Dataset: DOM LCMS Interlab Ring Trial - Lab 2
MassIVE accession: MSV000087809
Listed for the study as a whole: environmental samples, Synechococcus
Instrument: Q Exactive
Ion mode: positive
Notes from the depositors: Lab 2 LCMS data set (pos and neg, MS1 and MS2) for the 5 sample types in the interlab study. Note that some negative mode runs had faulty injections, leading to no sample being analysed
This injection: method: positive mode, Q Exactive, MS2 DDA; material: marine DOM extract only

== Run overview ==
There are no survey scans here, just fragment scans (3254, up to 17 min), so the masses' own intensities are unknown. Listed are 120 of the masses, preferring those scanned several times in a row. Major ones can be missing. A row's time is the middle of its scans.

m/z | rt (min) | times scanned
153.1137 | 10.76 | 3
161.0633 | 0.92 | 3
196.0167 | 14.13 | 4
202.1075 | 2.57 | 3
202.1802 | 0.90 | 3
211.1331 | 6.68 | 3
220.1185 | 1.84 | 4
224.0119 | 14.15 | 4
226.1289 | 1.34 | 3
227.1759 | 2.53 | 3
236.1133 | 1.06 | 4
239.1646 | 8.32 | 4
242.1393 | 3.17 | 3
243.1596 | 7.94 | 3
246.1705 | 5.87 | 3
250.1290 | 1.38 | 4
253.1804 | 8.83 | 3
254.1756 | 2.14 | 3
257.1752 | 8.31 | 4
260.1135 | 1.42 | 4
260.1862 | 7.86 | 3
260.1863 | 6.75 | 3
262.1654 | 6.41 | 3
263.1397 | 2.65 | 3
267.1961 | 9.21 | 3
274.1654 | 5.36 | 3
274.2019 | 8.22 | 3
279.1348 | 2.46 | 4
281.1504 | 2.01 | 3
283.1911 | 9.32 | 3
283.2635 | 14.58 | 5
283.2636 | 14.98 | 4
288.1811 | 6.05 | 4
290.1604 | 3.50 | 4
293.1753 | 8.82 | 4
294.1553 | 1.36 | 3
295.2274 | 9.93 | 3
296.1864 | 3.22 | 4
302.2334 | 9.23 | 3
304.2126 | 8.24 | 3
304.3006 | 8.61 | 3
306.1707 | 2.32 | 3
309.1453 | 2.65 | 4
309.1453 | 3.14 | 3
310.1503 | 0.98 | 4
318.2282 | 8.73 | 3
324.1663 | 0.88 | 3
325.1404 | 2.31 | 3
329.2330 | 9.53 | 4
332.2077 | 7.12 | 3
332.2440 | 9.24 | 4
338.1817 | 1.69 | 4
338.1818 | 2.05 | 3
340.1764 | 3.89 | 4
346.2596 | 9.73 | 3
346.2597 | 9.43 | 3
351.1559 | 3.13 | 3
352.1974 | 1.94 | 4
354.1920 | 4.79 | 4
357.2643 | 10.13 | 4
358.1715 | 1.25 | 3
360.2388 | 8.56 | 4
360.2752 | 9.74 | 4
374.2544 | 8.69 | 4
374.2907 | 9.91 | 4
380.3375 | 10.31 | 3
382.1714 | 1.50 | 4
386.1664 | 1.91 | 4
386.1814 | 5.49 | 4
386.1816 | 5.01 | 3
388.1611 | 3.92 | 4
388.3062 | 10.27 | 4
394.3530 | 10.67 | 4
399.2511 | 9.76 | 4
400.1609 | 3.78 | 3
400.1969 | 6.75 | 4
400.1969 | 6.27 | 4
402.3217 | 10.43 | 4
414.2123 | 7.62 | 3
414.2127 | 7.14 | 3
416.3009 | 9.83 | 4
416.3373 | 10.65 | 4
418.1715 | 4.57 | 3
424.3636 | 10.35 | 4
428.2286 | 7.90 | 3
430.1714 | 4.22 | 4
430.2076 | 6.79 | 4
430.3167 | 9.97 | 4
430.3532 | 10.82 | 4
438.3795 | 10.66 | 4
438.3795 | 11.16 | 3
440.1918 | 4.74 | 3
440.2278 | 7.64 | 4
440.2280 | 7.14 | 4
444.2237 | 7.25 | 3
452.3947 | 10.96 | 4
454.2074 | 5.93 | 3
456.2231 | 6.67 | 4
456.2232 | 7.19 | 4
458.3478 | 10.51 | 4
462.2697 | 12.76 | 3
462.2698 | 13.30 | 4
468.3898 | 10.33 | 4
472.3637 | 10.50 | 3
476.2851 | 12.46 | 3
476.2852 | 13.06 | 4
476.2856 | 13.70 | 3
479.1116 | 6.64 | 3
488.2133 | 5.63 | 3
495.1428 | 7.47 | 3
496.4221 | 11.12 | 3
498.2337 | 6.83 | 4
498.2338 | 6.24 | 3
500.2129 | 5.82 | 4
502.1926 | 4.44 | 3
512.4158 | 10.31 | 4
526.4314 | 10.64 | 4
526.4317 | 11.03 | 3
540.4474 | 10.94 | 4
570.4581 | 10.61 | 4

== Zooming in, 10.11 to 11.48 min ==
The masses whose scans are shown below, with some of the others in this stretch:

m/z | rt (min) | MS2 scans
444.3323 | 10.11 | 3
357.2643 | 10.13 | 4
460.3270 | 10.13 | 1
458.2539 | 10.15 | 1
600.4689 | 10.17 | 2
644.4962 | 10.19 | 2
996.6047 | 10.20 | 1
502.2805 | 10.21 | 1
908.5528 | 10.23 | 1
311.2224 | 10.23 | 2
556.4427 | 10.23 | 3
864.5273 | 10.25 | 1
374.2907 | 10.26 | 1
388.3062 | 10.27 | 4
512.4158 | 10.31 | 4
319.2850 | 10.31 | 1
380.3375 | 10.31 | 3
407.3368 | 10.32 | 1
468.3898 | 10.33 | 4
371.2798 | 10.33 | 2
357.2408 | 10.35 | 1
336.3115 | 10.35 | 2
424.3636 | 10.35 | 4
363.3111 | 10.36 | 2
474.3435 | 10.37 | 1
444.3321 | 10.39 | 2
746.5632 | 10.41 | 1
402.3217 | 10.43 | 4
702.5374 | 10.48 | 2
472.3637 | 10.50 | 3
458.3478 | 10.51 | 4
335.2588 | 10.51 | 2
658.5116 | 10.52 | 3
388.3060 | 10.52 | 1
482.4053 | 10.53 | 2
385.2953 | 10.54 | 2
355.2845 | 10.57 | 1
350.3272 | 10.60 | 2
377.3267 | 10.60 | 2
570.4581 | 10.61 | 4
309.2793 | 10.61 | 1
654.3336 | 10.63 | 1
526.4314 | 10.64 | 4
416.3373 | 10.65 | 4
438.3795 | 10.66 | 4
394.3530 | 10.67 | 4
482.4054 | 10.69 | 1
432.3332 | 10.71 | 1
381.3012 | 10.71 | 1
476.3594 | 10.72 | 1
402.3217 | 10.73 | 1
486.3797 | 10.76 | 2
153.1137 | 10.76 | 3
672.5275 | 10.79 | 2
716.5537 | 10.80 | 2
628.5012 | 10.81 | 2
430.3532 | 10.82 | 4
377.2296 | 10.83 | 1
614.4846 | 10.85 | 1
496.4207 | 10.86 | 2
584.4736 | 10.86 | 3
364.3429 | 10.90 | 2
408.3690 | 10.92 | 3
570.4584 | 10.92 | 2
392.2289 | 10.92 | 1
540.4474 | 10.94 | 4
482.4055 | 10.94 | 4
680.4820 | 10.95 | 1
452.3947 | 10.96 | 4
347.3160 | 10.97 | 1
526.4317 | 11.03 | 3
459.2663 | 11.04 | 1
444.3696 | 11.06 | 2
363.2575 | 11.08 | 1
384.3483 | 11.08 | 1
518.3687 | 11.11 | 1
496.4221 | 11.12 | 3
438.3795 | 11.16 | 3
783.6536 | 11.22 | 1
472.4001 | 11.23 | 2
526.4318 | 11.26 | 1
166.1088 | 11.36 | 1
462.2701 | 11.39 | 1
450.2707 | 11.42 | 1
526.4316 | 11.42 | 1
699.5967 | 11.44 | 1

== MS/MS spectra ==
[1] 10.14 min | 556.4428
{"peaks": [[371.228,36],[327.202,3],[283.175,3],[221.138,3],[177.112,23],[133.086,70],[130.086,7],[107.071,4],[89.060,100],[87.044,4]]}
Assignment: Likely Octaethylene glycol monododecyl ether, CCCCCCCCCCCCOCCOCCOCCOCCOCCOCCOCCOCCO or a close isomer (C28H58O9, [M+NH4]+). (p = 0.74). Likely class: Organooxygen compounds.
Peak assignments:
- 371.228 C16H35O9+
- 177.112 C8H17O4+
- 133.086 C6H13O3+
- 107.071 C4H11O3+
- 89.060 C4H9O2+

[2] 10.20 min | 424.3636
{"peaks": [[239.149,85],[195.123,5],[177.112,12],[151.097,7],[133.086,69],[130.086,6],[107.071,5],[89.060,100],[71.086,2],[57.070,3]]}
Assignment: Likely Laureth-5, CCCCCCCCCCCCOCCOCCOCCOCCOCCO or a close isomer (C22H46O6, [M+NH4]+). (p = 0.78). Likely class: Organooxygen compounds.
Peak assignments:
- 239.149 C10H23O6+
- 195.123 C8H19O5+
- 151.097 C6H15O4+
- 107.071 C4H11O3+
Chance of each structure for C22H46O6 [M+NH4]+:
- Laureth-5, CCCCCCCCCCCCOCCOCCOCCOCCOCCO: 0.49
- CCCCCCCCCCC(C)OCCOCCOCCOCCOCCO: 0.17
- CCCCCCCCCC(CC)OCCOCCOCCOCCOCCO: 0.09
- CCCCCCCC(CCCC)OCCOCCOCCOCCOCCO: 0.04
- not listed: 0.21

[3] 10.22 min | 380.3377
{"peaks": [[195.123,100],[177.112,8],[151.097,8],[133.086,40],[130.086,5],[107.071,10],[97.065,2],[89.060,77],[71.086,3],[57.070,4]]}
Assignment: [M+NH4]+ of C20H42O5; a weak lead is 3,6,9,12-Tetraoxatetracosan-1-ol, CCCCCCCCCCCCOCCOCCOCCOCCO or something close to it. (p = 0.69). Likely class: Organooxygen compounds.
Peak assignments:
- 195.123 C8H19O5+
- 151.097 C6H15O4+
- 107.071 C4H11O3+

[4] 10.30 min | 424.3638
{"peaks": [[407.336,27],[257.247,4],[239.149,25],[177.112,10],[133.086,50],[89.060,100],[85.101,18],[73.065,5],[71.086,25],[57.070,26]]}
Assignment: Likely Laureth-5, CCCCCCCCCCCCOCCOCCOCCOCCOCCO or a close isomer (C22H46O6, [M+NH4]+). (p = 0.81). Likely class: Organooxygen compounds.
Peak assignments:
- 407.336 C22H47O6+
- 239.149 C10H23O6+
- 85.101 C6H13+
- 73.065 C4H9O+
- 71.086 C5H11+
- 57.070 C4H9+

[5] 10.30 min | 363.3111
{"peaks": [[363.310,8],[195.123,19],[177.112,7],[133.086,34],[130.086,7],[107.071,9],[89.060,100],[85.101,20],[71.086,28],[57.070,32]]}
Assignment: Appears at about the same time as scan 3, and together they fit one molecule, C20H42O5, as [M+NH4]+ there and [M+H]+ here. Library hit: 3,6,9,12-Tetraoxatetracosan-1-ol; C20H42O5; [M+H]+; C(CCCCCC)CCCCCOCCOCCOCCOCCO. The spectrum does not place double bonds or branches.
Peak assignments:
- 363.310 precursor
- 195.123 C8H19O5+
- 107.071 C4H11O3+
- 85.101 C6H13+
- 71.086 C5H11+
- 57.070 C4H9+

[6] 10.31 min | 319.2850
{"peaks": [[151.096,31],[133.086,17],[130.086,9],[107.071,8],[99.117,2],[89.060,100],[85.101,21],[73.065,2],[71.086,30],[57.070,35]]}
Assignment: [M+H]+, C18H38O4, O(CCO)CCOCCOCCCCCCCCCCCC, Triethylene Glycol Monododecyl Ether [level 2] Chain isomers are possible.
Peak assignments:
- 151.096 C6H15O4+
- 107.071 C4H11O3+
- 99.117 C7H15+
- 85.101 C6H13+
- 73.065 C4H9O+
- 71.086 C5H11+
- 57.070 C4H9+

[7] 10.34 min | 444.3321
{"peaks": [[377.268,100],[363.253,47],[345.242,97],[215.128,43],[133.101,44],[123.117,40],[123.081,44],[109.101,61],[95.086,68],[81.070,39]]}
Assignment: C24H46NO6+; most likely C24H42O6 as [M+NH4]+. No structure assigned. (p = 0.86).
Peak assignments:
- 377.268 C23H37O4+
- 363.253 C22H35O4+
- 345.242 C22H33O3+
- 215.128 C11H19O4+
- 133.101 C10H13+
- 123.117 C9H15+
- 109.101 C8H13+
- 95.086 C7H11+
- 81.070 C6H9+

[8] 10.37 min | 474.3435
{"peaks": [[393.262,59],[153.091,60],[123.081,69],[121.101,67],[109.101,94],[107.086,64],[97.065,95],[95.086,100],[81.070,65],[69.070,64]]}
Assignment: Tentative composition C25H48NO7+. (p = 0.75).
Peak assignments:
- 153.091 C9H13O2+
- 121.101 C9H13+
- 109.101 C8H13+
- 107.086 C8H11+
- 97.065 C6H9O+
- 95.086 C7H11+
- 81.070 C6H9+
- 69.070 C5H9+

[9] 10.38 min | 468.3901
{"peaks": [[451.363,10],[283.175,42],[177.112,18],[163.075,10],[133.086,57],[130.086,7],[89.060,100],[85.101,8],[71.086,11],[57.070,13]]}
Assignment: C24H54NO7+; most likely C24H50O7 as [M+NH4]+. No structure assigned. (p = 0.80). Likely class: Organooxygen compounds.
Peak assignments:
- 451.363 C24H51O7+
- 283.175 C12H27O7+
- 163.075 C10H11O2+
- 85.101 C6H13+
- 71.086 C5H11+
- 57.070 C4H9+
Chance of each structure for C24H50O7 [M+NH4]+:
- Hexaethylene glycol monododecyl ether, CCCCCCCCCCCCOCCOCCOCCOCCOCCOCCO: 0.38
- CCCCCCCCCCC(C)OCCOCCOCCOCCOCCOCCO (in silico): 0.05
- not listed: 0.57

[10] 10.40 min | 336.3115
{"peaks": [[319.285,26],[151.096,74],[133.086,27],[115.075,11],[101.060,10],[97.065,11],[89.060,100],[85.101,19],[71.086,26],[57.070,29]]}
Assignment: Comes out with scan 6, and the two masses fit one molecule, C18H38O4, as [M+H]+ there and [M+NH4]+ here. Likely Triethylene Glycol Monododecyl Ether, CCCCCCCCCCCCOCCOCCOCCO or a close isomer (C18H38O4, [M+NH4]+). (p = 0.71). Likely class: Organooxygen compounds.
Peak assignments:
- 319.285 C18H39O4+
- 151.096 C6H15O4+
- 115.075 C6H11O2+
- 101.060 C5H9O2+
- 97.065 C6H9O+
- 85.101 C6H13+
- 71.086 C5H11+
- 57.070 C4H9+

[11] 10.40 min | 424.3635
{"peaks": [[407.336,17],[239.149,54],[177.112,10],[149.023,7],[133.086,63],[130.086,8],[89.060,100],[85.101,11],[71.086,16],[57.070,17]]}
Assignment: Likely Laureth-5, CCCCCCCCCCCCOCCOCCOCCOCCOCCO or a close isomer (C22H46O6, [M+NH4]+). (p = 0.78). Likely class: Organooxygen compounds.
Peak assignments:
- 407.336 C22H47O6+
- 239.149 C10H23O6+
- 85.101 C6H13+
- 71.086 C5H11+
- 57.070 C4H9+

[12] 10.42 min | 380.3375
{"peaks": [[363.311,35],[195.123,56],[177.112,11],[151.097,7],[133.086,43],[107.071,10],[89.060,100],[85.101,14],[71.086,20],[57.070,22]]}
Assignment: Comes out with scan 5, and the two masses fit one molecule, C20H42O5, as [M+H]+ there and [M+NH4]+ here. [M+NH4]+ of C20H42O5; a weak lead is 3,6,9,12-Tetraoxatetracosan-1-ol, CCCCCCCCCCCCOCCOCCOCCOCCO or something close to it. (p = 0.69). Likely class: Organooxygen compounds.
Peak assignments:
- 363.311 C20H43O5+
- 195.123 C8H19O5+
- 151.097 C6H15O4+
- 107.071 C4H11O3+
- 85.101 C6H13+
- 71.086 C5H11+
- 57.070 C4H9+

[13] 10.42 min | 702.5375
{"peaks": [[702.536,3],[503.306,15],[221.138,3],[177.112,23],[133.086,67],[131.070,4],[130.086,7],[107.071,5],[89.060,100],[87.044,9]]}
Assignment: C35H76NO12+; most likely C35H72O12 as [M+NH4]+. No structure assigned. (p = 0.85). Likely class: Organooxygen compounds.
Peak assignments:
- 702.536 precursor
- 503.306 C22H47O12+
- 177.112 C8H17O4+
- 133.086 C6H13O3+
- 107.071 C4H11O3+
- 89.060 C4H9O2+
- 87.044 C4H7O2+
Chance of each structure for C35H72O12 [M+NH4]+:
- CCCCCCCCCCCCCOCCOCCOCCOCCOCCOCCOCCOCCOCCOCCOCCO: 0.46
- CC(C)CCCCCCCCCCOCCOCCOCCOCCOCCOCCOCCOCCOCCOCCOCCO: 0.04
- not listed: 0.50

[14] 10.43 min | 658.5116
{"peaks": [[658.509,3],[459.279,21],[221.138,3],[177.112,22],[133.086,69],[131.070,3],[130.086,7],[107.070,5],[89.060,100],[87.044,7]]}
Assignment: C33H72NO11+; most likely C33H68O11 as [M+NH4]+. No structure assigned. (p = 0.77). Likely class: Organooxygen compounds.
Peak assignments:
- 658.509 precursor
- 459.279 C20H43O11+
- 177.112 C8H17O4+
- 133.086 C6H13O3+
- 107.070 C4H11O3+
- 89.060 C4H9O2+
- 87.044 C4H7O2+
Chance of each structure for C33H68O11 [M+NH4]+:
- C13-Alcohol-10-ethoxylate, CCCCCCCCCCCCCOCCOCCOCCOCCOCCOCCOCCOCCOCCOCCO: 0.23
- CCCCCCCCCCCC(C)OCCOCCOCCOCCOCCOCCOCCOCCOCCOCCO: 0.20
- CC(C)CCCCCCCCCCOCCOCCOCCOCCOCCOCCOCCOCCOCCOCCO: 0.05
- not listed: 0.52

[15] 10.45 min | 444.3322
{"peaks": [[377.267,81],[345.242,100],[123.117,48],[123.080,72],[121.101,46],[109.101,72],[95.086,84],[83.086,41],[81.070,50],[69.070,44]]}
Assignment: C24H46NO6+; most likely C24H42O6 as [M+NH4]+. No structure assigned. (p = 0.86).
Peak assignments:
- 345.242 C22H33O3+
- 123.117 C9H15+
- 121.101 C9H13+
- 109.101 C8H13+
- 95.086 C7H11+
- 83.086 C6H11+
- 81.070 C6H9+
- 69.070 C5H9+

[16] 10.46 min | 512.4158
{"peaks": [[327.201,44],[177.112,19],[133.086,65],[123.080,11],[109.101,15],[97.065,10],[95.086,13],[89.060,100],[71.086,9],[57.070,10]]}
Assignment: [M+NH4]+ of C26H54O8; a weak lead is Dodecylheptaglycol, CCCCCCCCCCCCOCCOCCOCCOCCOCCOCCOCCO or something close to it. (p = 0.64). Likely class: Organooxygen compounds.
Peak assignments:
- 327.201 C14H31O8+
- 177.112 C8H17O4+
- 133.086 C6H13O3+
- 109.101 C8H13+
- 97.065 C6H9O+
- 95.086 C7H11+
- 89.060 C4H9O2+
- 71.086 C5H11+
- 57.070 C4H9+

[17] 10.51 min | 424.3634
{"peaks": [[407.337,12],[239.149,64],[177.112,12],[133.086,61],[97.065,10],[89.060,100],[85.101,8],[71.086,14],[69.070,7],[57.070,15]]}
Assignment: [M+NH4]+ of C22H46O6; a weak lead is Laureth-5, CCCCCCCCCCCCOCCOCCOCCOCCOCCO or something close to it. (p = 0.67). Likely class: Organooxygen compounds.
Peak assignments:
- 407.337 C22H47O6+
- 239.149 C10H23O6+
- 97.065 C6H9O+
- 85.101 C6H13+
- 71.086 C5H11+
- 69.070 C5H9+
- 57.070 C4H9+

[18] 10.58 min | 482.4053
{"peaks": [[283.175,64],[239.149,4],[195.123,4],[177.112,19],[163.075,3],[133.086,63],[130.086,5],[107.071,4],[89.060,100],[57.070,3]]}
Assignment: C25H56NO7+; most likely C25H52O7 as [M+NH4]+. No structure assigned. (p = 0.88). Likely class: Organooxygen compounds.
Peak assignments:
- 283.175 C12H27O7+
- 239.149 C10H23O6+
- 195.123 C8H19O5+
Chance of each structure for C25H52O7 [M+NH4]+:
- CCCCCCCCCCCCCOCCOCCOCCOCCOCCOCCO: 0.27
- CCCCCCCCCCCC(C)OCCOCCOCCOCCOCCOCCO (in silico): 0.08
- not listed: 0.65

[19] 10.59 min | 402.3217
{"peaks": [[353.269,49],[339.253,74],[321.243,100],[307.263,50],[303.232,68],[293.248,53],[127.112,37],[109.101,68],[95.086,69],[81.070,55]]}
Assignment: C22H44NO5+; most likely C22H40O5 as [M+NH4]+. No structure assigned. (p = 0.74).
Peak assignments:
- 353.269 C21H37O4+
- 339.253 C20H35O4+
- 321.243 C20H33O3+
- 307.263 C20H35O2+
- 303.232 C20H31O2+
- 293.248 C19H33O2+
- 127.112 C8H15O+
- 109.101 C8H13+
- 95.086 C7H11+
- 81.070 C6H9+

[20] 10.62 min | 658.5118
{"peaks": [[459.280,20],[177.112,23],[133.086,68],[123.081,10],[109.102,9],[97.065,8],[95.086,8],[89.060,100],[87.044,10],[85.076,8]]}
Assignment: C33H72NO11+; most likely C33H68O11 as [M+NH4]+. No structure assigned. (p = 0.73). Likely class: Organooxygen compounds.
Peak assignments:
- 459.280 C20H43O11+
- 177.112 C8H17O4+
- 133.086 C6H13O3+
- 109.102 C8H13+
- 97.065 C6H9O+
- 95.086 C7H11+
- 89.060 C4H9O2+
- 87.044 C4H7O2+
Chance of each structure for C33H68O11 [M+NH4]+:
- C13-Alcohol-10-ethoxylate, CCCCCCCCCCCCCOCCOCCOCCOCCOCCOCCOCCOCCOCCOCCO: 0.22
- CCCCCCCCCCCC(C)OCCOCCOCCOCCOCCOCCOCCOCCOCCOCCO: 0.20
- CC(C)CCCCCCCCCCOCCOCCOCCOCCOCCOCCOCCOCCOCCOCCO: 0.05
- not listed: 0.53

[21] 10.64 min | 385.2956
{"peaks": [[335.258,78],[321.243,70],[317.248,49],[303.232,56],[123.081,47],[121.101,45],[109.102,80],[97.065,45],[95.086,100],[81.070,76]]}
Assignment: Tentative composition C22H41O5+. (p = 0.83).
Peak assignments:
- 335.258 C21H35O3+
- 321.243 C20H33O3+
- 317.248 C21H33O2+
- 303.232 C20H31O2+
- 121.101 C9H13+
- 109.102 C8H13+
- 97.065 C6H9O+
- 95.086 C7H11+
- 81.070 C6H9+

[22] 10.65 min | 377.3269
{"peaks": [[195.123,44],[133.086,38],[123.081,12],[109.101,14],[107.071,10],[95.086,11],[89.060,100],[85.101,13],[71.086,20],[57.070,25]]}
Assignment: [M+H]+ of C21H44O5; a weak lead is 2-[2-[2-(2-tridecoxyethoxy)ethoxy]ethoxy]ethanol, CCCCCCCCCCCCCOCCOCCOCCOCCO or something close to it. (p = 0.55). Likely class: Organooxygen compounds.
Peak assignments:
- 195.123 C8H19O5+
- 109.101 C8H13+
- 107.071 C4H11O3+
- 95.086 C7H11+
- 85.101 C6H13+
- 71.086 C5H11+
- 57.070 C4H9+

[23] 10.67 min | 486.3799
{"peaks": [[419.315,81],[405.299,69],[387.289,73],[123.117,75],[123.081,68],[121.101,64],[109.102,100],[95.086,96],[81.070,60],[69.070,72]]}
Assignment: C27H52NO6+; most likely C27H48O6 as [M+NH4]+. No structure assigned. (p = 0.85).
Peak assignments:
- 419.315 C26H43O4+
- 405.299 C25H41O4+
- 387.289 C25H39O3+
- 123.117 C9H15+
- 121.101 C9H13+
- 109.102 C8H13+
- 95.086 C7H11+
- 81.070 C6H9+
- 69.070 C5H9+

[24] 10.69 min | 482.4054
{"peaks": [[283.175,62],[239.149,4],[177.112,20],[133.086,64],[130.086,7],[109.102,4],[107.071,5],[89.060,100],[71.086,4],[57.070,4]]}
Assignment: C25H56NO7+; most likely C25H52O7 as [M+NH4]+. No structure assigned. (p = 0.90). Likely class: Organooxygen compounds.
Peak assignments:
- 283.175 C12H27O7+
- 239.149 C10H23O6+
- 109.102 C8H13+
- 107.071 C4H11O3+
- 71.086 C5H11+
Chance of each structure for C25H52O7 [M+NH4]+:
- CCCCCCCCCCCCCOCCOCCOCCOCCOCCOCCO: 0.28
- CCCCCCCCCCCC(C)OCCOCCOCCOCCOCCOCCO (in silico): 0.06
- not listed: 0.66

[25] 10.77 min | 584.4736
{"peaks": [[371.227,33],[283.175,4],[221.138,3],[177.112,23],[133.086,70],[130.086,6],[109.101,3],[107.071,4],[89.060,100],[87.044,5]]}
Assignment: [M+NH4]+ of C30H62O9; a weak lead is CCCCCCCCCCCCCCOCCOCCOCCOCCOCCOCCOCCOCCO or something close to it. (p = 0.59). Likely class: Organooxygen compounds.
Peak assignments:
- 371.227 C16H35O9+
- 177.112 C8H17O4+
- 133.086 C6H13O3+
- 107.071 C4H11O3+
- 89.060 C4H9O2+
- 87.044 C4H7O2+

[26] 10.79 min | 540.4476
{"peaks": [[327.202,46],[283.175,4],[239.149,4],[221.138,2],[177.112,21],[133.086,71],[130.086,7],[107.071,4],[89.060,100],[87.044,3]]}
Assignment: [M+NH4]+ of C28H58O8; a weak lead is CCCCCCCCCCCCCCOCCOCCOCCOCCOCCOCCOCCO or something close to it. (p = 0.60). Likely class: Organooxygen compounds.
Peak assignments:
- 327.202 C14H31O8+
- 239.149 C10H23O6+
- 107.071 C4H11O3+

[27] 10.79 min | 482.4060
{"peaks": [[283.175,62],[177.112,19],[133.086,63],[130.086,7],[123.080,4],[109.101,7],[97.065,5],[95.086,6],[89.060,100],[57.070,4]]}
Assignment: C25H56NO7+; most likely C25H52O7 as [M+NH4]+. No structure assigned. (p = 0.89). Likely class: Organooxygen compounds.
Peak assignments:
- 283.175 C12H27O7+
- 109.101 C8H13+
- 97.065 C6H9O+
- 95.086 C7H11+
- 57.070 C4H9+
Chance of each structure for C25H52O7 [M+NH4]+:
- CCCCCCCCCCCCCOCCOCCOCCOCCOCCOCCO: 0.28
- CCCCCCCCCCCC(C)OCCOCCOCCOCCOCCOCCO (in silico): 0.06
- not listed: 0.66

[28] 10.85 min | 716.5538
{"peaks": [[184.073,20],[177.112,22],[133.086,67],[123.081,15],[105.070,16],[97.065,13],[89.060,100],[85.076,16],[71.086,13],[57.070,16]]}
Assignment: C36H78NO12+; most likely C36H74O12 as [M+NH4]+. No structure assigned. (p = 0.74).
Peak assignments:
- 177.112 C8H17O4+
- 133.086 C6H13O3+
- 105.070 C8H9+
- 97.065 C6H9O+
- 89.060 C4H9O2+
- 71.086 C5H11+
- 57.070 C4H9+
Chance of each structure for C36H74O12 [M+NH4]+:
- CCCCCCCCCCCCCCOCCOCCOCCOCCOCCOCCOCCOCCOCCOCCOCCO: 0.37
- CCCCCCCCCCCCOCC(CC)OCCOCCOCCOCCOCCOCCOCCOCCOCCOCCO: 0.07
- CCCCCCCCOCCOCCOCCOCCOCCOCCOCCOCCOCCOCCOCCOCCCCCC: 0.03
- not listed: 0.53

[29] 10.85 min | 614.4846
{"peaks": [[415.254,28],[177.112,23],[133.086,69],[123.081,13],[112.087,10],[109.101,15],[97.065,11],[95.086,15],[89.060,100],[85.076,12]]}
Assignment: C31H68NO10+; most likely C31H64O10 as [M+NH4]+. No structure assigned. (p = 0.74). Likely class: Organooxygen compounds.
Peak assignments:
- 415.254 C18H39O10+
- 177.112 C8H17O4+
- 133.086 C6H13O3+
- 109.101 C8H13+
- 97.065 C6H9O+
- 95.086 C7H11+
- 89.060 C4H9O2+
Chance of each structure for C31H64O10 [M+NH4]+:
- CCCCCCCCCCCCCOCCOCCOCCOCCOCCOCCOCCOCCOCCO: 0.20
- not listed: 0.80

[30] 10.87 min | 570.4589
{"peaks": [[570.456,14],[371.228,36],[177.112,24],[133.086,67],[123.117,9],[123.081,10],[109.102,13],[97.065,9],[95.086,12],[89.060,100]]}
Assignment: C29H64NO9+; most likely C29H60O9 as [M+NH4]+. No structure assigned. This scan alone may not settle the call. (p = 0.82).
Peak assignments:
- 570.456 precursor
- 371.228 C16H35O9+
- 177.112 C8H17O4+
- 133.086 C6H13O3+
- 123.117 C9H15+
- 109.102 C8H13+
- 97.065 C6H9O+
- 95.086 C7H11+
- 89.060 C4H9O2+
Chance of each structure for C29H60O9 [M+NH4]+:
- CCCCCCCCCCCC(C)OCCOCCOCCOCCOCCOCCOCCOCCO: 0.21
- CCCCCCCCCCCCCOCCOCCOCCOCCOCCOCCOCCOCCO: 0.11
- CCCCCCCCCCC(CC)OCCOCCOCCOCCOCCOCCOCCOCCO (in silico): 0.03
- CCCCCCC(CCCCCC)OCCOCCOCCOCCOCCOCCOCCOCCO (in silico): 0.03
- not listed: 0.62

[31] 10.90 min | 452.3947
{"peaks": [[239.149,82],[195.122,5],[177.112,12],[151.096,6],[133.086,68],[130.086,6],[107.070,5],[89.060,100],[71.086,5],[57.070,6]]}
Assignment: Likely CCCCCCCCCCCCCCOCCOCCOCCOCCOCCO or a close isomer (C24H50O6, [M+NH4]+). (p = 0.74). Likely class: Organooxygen compounds.
Peak assignments:
- 239.149 C10H23O6+
- 195.122 C8H19O5+
- 151.096 C6H15O4+
- 107.070 C4H11O3+
- 71.086 C5H11+
- 57.070 C4H9+

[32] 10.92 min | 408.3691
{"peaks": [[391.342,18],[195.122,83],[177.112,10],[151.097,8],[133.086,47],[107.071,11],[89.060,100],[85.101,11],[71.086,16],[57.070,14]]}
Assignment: C22H50NO5+; most likely C22H46O5 as [M+NH4]+. No structure assigned. (p = 0.81). Likely class: Organooxygen compounds.
Peak assignments:
- 391.342 C22H47O5+
- 195.122 C8H19O5+
- 151.097 C6H15O4+
- 107.071 C4H11O3+
- 85.101 C6H13+
- 71.086 C5H11+
- 57.070 C4H9+
Chance of each structure for C22H46O5 [M+NH4]+:
- 2-[2-[2-(2-tetradecoxyethoxy)ethoxy]ethoxy]ethanol, CCCCCCCCCCCCCCOCCOCCOCCOCCO: 0.30
- CCCCCCCCCCCCC(C)OCCOCCOCCOCCO (in silico): 0.03
- not listed: 0.67

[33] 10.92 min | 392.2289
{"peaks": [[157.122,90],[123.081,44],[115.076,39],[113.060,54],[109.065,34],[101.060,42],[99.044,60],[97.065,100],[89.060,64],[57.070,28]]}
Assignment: Tentative composition C18H34NO8+. (p = 0.59).
Peak assignments:
- 157.122 C9H17O2+
- 115.076 C6H11O2+
- 113.060 C6H9O2+
- 109.065 C7H9O+
- 101.060 C5H9O2+
- 99.044 C5H7O2+
- 97.065 C6H9O+
- 89.060 C4H9O2+
- 57.070 C4H9+

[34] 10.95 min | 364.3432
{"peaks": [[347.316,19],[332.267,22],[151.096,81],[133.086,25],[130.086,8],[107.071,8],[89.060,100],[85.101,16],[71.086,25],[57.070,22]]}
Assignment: [M+NH4]+ of C20H42O4; a weak lead is 2-[2-(2-tetradecoxyethoxy)ethoxy]ethanol, CCCCCCCCCCCCCCOCCOCCOCCO or something close to it. (p = 0.58). Likely class: Organooxygen compounds.
Peak assignments:
- 347.316 C20H43O4+
- 151.096 C6H15O4+
- 107.071 C4H11O3+
- 85.101 C6H13+
- 71.086 C5H11+
- 57.070 C4H9+

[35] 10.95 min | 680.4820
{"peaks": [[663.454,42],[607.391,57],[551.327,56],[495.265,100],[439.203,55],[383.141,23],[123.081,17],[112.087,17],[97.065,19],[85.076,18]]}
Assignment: [M+NH4]+ of C42H63O4P; a weak lead is Tris(2,4-di-tert-butylphenyl)phosphate, CC(C)(C)c1ccc(OP(=O)(Oc2ccc(C(C)(C)C)cc2C(C)(C)C)Oc2ccc(C(C)(C)C)cc2C(C)(C)C)c(C(C)(C)C)c1 or something close to it. (p = 0.57).
Peak assignments:
- 663.454 C42H64O4P+
- 607.391 C38H56O4P+
- 551.327 C34H48O4P+
- 495.265 C30H40O4P+
- 439.203 C26H32O4P+
- 383.141 C22H24O4P+
- 97.065 C6H9O+
Chance of each structure for C42H63O4P [M+NH4]+:
- Tris(2,4-di-tert-butylphenyl)phosphate, CC(C)(C)c1ccc(OP(=O)(Oc2ccc(C(C)(C)C)cc2C(C)(C)C)Oc2ccc(C(C)(C)C)cc2C(C)(C)C)c(C(C)(C)C)c1: 0.40
- not listed: 0.60

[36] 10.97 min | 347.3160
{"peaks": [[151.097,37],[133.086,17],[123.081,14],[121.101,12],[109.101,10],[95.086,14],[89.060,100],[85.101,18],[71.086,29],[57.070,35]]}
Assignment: Appears at about the same time as scan 34, and the two masses fit one molecule, C20H42O4, as [M+NH4]+ there and [M+H]+ here. [M+H]+ of C20H42O4; a weak lead is 2-[2-(2-tetradecoxyethoxy)ethoxy]ethanol, CCCCCCCCCCCCCCOCCOCCOCCO or something close to it. (p = 0.51). Likely class: Organooxygen compounds.
Peak assignments:
- 151.097 C6H15O4+
- 121.101 C9H13+
- 109.101 C8H13+
- 95.086 C7H11+
- 85.101 C6H13+
- 71.086 C5H11+
- 57.070 C4H9+

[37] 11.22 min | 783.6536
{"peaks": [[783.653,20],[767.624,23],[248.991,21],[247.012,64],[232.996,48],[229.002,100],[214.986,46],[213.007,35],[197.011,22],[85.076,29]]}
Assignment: Small ions: 85.076 C4H9N2+.

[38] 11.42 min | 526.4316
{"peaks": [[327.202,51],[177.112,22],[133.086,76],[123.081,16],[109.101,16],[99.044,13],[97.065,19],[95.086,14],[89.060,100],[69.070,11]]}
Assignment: C27H60NO8+; most likely C27H56O8 as [M+NH4]+. No structure assigned. (p = 0.89). Likely class: Organooxygen compounds.
Peak assignments:
- 327.202 C14H31O8+
- 109.101 C8H13+
- 99.044 C5H7O2+
- 97.065 C6H9O+
- 95.086 C7H11+
- 69.070 C5H9+
Chance of each structure for C27H56O8 [M+NH4]+:
- CCCCCCCCCCCCCOCCOCCOCCOCCOCCOCCOCCO: 0.19
- CCCCCCCCCCCC(C)OCCOCCOCCOCCOCCOCCOCCO (in silico): 0.10
- not listed: 0.71

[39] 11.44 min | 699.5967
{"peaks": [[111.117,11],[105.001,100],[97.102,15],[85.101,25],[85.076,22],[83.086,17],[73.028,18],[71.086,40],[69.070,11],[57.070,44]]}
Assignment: Tentative composition C42H83O5S+. (p = 0.72).
Peak assignments:
- 111.117 C8H15+
- 105.001 C3H5O2S+
- 97.102 C7H13+
- 85.101 C6H13+
- 83.086 C6H11+
- 73.028 C3H5O2+
- 71.086 C5H11+
- 69.070 C5H9+
- 57.070 C4H9+
Chance of each structure for C42H82O5S [M+H]+:
- octadecyl 3-(3-octadecoxy-3-oxopropyl)sulfinylpropanoate, CCCCCCCCCCCCCCCCCCOC(=O)CCS(=O)CCC(=O)OCCCCCCCCCCCCCCCCCC: 0.26
- not listed: 0.74

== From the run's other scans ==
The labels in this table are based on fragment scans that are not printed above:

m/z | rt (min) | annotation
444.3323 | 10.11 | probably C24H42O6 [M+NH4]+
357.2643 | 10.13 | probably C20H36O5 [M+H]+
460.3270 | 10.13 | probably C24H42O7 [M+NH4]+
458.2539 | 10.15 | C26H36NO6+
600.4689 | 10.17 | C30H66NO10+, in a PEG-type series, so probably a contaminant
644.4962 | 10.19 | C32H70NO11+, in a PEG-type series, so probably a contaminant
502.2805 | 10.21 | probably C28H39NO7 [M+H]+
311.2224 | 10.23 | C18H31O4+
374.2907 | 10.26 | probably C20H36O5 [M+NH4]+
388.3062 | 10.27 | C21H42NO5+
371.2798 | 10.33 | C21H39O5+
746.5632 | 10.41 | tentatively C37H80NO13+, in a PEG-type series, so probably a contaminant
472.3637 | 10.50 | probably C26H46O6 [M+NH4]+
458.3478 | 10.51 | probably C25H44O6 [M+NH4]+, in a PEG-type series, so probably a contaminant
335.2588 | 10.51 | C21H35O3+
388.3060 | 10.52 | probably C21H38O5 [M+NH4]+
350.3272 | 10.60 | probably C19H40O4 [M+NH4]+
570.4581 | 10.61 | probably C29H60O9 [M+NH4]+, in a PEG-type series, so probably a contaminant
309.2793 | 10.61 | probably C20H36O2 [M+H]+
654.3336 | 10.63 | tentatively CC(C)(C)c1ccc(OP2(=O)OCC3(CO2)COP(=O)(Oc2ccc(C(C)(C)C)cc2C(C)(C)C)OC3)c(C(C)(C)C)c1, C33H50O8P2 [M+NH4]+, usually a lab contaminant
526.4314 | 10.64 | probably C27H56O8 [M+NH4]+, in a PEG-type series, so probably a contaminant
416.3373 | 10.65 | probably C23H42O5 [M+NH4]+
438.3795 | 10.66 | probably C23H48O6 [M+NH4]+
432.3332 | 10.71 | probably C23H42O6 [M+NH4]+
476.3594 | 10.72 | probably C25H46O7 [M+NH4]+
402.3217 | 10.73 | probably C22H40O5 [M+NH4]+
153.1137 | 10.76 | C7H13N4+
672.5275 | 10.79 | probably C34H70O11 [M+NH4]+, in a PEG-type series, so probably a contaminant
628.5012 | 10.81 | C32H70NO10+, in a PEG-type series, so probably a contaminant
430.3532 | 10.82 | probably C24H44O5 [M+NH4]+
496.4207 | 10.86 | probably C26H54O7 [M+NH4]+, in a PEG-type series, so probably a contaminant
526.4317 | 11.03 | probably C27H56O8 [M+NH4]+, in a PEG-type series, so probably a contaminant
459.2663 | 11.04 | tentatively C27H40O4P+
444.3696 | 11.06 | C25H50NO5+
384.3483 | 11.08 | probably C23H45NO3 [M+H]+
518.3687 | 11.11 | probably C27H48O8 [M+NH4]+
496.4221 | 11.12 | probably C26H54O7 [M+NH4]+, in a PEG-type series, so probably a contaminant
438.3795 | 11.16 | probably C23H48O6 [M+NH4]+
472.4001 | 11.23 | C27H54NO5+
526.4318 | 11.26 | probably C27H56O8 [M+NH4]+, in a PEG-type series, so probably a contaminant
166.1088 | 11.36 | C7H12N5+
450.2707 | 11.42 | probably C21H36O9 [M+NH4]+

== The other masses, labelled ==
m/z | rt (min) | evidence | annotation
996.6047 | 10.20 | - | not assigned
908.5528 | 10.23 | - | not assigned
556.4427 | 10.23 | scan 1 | likely Octaethylene glycol monododecyl ether or an isomer, C28H58O9 [M+NH4]+, usually a lab contaminant
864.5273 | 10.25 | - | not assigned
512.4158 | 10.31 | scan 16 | tentatively Dodecylheptaglycol or an isomer, C26H54O8 [M+NH4]+, usually a lab contaminant
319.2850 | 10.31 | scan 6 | putatively Triethylene Glycol Monododecyl Ether or an isomer, C18H38O4 [M+H]+, usually a lab contaminant
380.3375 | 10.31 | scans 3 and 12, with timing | probably [M+NH4]+ of the molecule that gives 363.3111 (putatively 3,6,9,12-Tetraoxatetracosan-1-ol or an isomer), usually a lab contaminant
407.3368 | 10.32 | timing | probably [M+H]+ of the molecule that gives 424.3636 (likely Laureth-5 or an isomer), usually a lab contaminant
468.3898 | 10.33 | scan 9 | probably C24H50O7 [M+NH4]+, in a PEG-type series, so probably a contaminant
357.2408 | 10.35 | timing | probably [M+K]+ of the molecule that gives 319.2850 (putatively Triethylene Glycol Monododecyl Ether or an isomer), usually a lab contaminant
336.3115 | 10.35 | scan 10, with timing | probably [M+NH4]+ of the molecule that gives 319.2850 (putatively Triethylene Glycol Monododecyl Ether or an isomer), usually a lab contaminant
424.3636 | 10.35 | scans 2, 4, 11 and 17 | likely Laureth-5 or an isomer, C22H46O6 [M+NH4]+, usually a lab contaminant
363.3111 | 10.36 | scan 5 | putatively 3,6,9,12-Tetraoxatetracosan-1-ol or an isomer, C20H42O5 [M+H]+, usually a lab contaminant
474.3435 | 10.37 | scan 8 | tentatively C25H48NO7+
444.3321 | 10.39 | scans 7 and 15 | probably C24H42O6 [M+NH4]+
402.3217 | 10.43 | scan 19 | probably C22H40O5 [M+NH4]+
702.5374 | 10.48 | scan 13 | probably C35H72O12 [M+NH4]+, in a PEG-type series, so probably a contaminant
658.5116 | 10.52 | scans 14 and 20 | probably C33H68O11 [M+NH4]+, in a PEG-type series, so probably a contaminant
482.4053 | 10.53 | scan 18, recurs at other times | probably C25H52O7 [M+NH4]+ (perhaps background, or a peak's tail)
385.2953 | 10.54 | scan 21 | tentatively C22H41O5+
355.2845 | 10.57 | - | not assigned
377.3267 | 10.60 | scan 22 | tentatively 2-[2-[2-(2-tridecoxyethoxy)ethoxy]ethoxy]ethanol or an isomer, C21H44O5 [M+H]+, usually a lab contaminant
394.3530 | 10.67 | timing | probably [M+NH4]+ of the molecule that gives 377.3267 (C21H44O5), usually a lab contaminant
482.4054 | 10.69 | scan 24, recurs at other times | probably C25H52O7 [M+NH4]+ (perhaps background, or a peak's tail)
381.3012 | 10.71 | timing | probably [M+H-H2O]+ of the molecule that gives 416.3373 (C23H42O5)
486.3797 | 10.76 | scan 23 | probably C27H48O6 [M+NH4]+
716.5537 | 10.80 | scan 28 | probably C36H74O12 [M+NH4]+, in a PEG-type series, so probably a contaminant
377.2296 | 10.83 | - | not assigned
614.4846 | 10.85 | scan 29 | probably C31H64O10 [M+NH4]+, in a PEG-type series, so probably a contaminant
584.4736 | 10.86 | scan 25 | tentatively CCCCCCCCCCCCCCOCCOCCOCCOCCOCCOCCOCCOCCO or an isomer, C30H62O9 [M+NH4]+, usually a lab contaminant
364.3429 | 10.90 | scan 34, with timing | probably [M+NH4]+ of the molecule that gives 347.3160 (tentatively 2-[2-(2-tetradecoxyethoxy)ethoxy]ethanol or an isomer), usually a lab contaminant
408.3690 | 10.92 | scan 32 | probably C22H46O5 [M+NH4]+, in a PEG-type series, so probably a contaminant
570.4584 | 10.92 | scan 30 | probably C29H60O9 [M+NH4]+, in a PEG-type series, so probably a contaminant
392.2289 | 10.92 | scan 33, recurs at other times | tentatively C18H34NO8+ (perhaps background, or a peak's tail)
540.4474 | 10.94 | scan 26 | tentatively CCCCCCCCCCCCCCOCCOCCOCCOCCOCCOCCOCCO or an isomer, C28H58O8 [M+NH4]+, usually a lab contaminant
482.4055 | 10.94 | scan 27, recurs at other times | probably C25H52O7 [M+NH4]+ (perhaps background, or a peak's tail)
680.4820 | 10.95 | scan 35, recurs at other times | tentatively Tris(2,4-di-tert-butylphenyl)phosphate or an isomer, C42H63O4P [M+NH4]+, usually a lab contaminant (perhaps background, or a peak's tail)
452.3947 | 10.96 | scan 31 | likely CCCCCCCCCCCCCCOCCOCCOCCOCCOCCO or an isomer, C24H50O6 [M+NH4]+, usually a lab contaminant
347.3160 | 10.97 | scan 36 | tentatively 2-[2-(2-tetradecoxyethoxy)ethoxy]ethanol or an isomer, C20H42O4 [M+H]+, usually a lab contaminant
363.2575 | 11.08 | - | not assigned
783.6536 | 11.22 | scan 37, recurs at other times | not assigned (perhaps background, or a peak's tail)
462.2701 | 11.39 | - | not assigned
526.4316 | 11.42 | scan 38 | probably C27H56O8 [M+NH4]+, in a PEG-type series, so probably a contaminant
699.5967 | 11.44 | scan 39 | tentatively C42H83O5S+

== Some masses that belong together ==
- At 10.31 min, 3 masses probably come from one molecule, putatively Triethylene Glycol Monododecyl Ether or an isomer (C18H38O4), usually a lab contaminant: 319.2850 [M+H]+, 336.3115 [M+NH4]+ and 357.2408 [M+K]+.
- At 10.35 min, 2 masses probably come from one molecule, likely Laureth-5 or an isomer (C22H46O6), usually a lab contaminant: 424.3636 [M+NH4]+ and 407.3368 [M+H]+.
- At 10.36 min, 2 masses probably come from one molecule, putatively 3,6,9,12-Tetraoxatetracosan-1-ol or an isomer (C20H42O5), usually a lab contaminant: 363.3111 [M+H]+ and 380.3375 [M+NH4]+.
- At 10.60 min, 2 masses probably come from one molecule, tentatively 2-[2-[2-(2-tridecoxyethoxy)ethoxy]ethoxy]ethanol or an isomer (C21H44O5), usually a lab contaminant: 377.3267 [M+H]+ and 394.3530 [M+NH4]+.
- At 10.65 min, 2 masses probably come from one molecule, C23H42O5: 416.3373 [M+NH4]+ and 381.3012 [M+H-H2O]+.
- At 10.97 min, 2 masses probably come from one molecule, tentatively 2-[2-(2-tetradecoxyethoxy)ethoxy]ethanol or an isomer (C20H42O4), usually a lab contaminant: 347.3160 [M+H]+ and 364.3429 [M+NH4]+.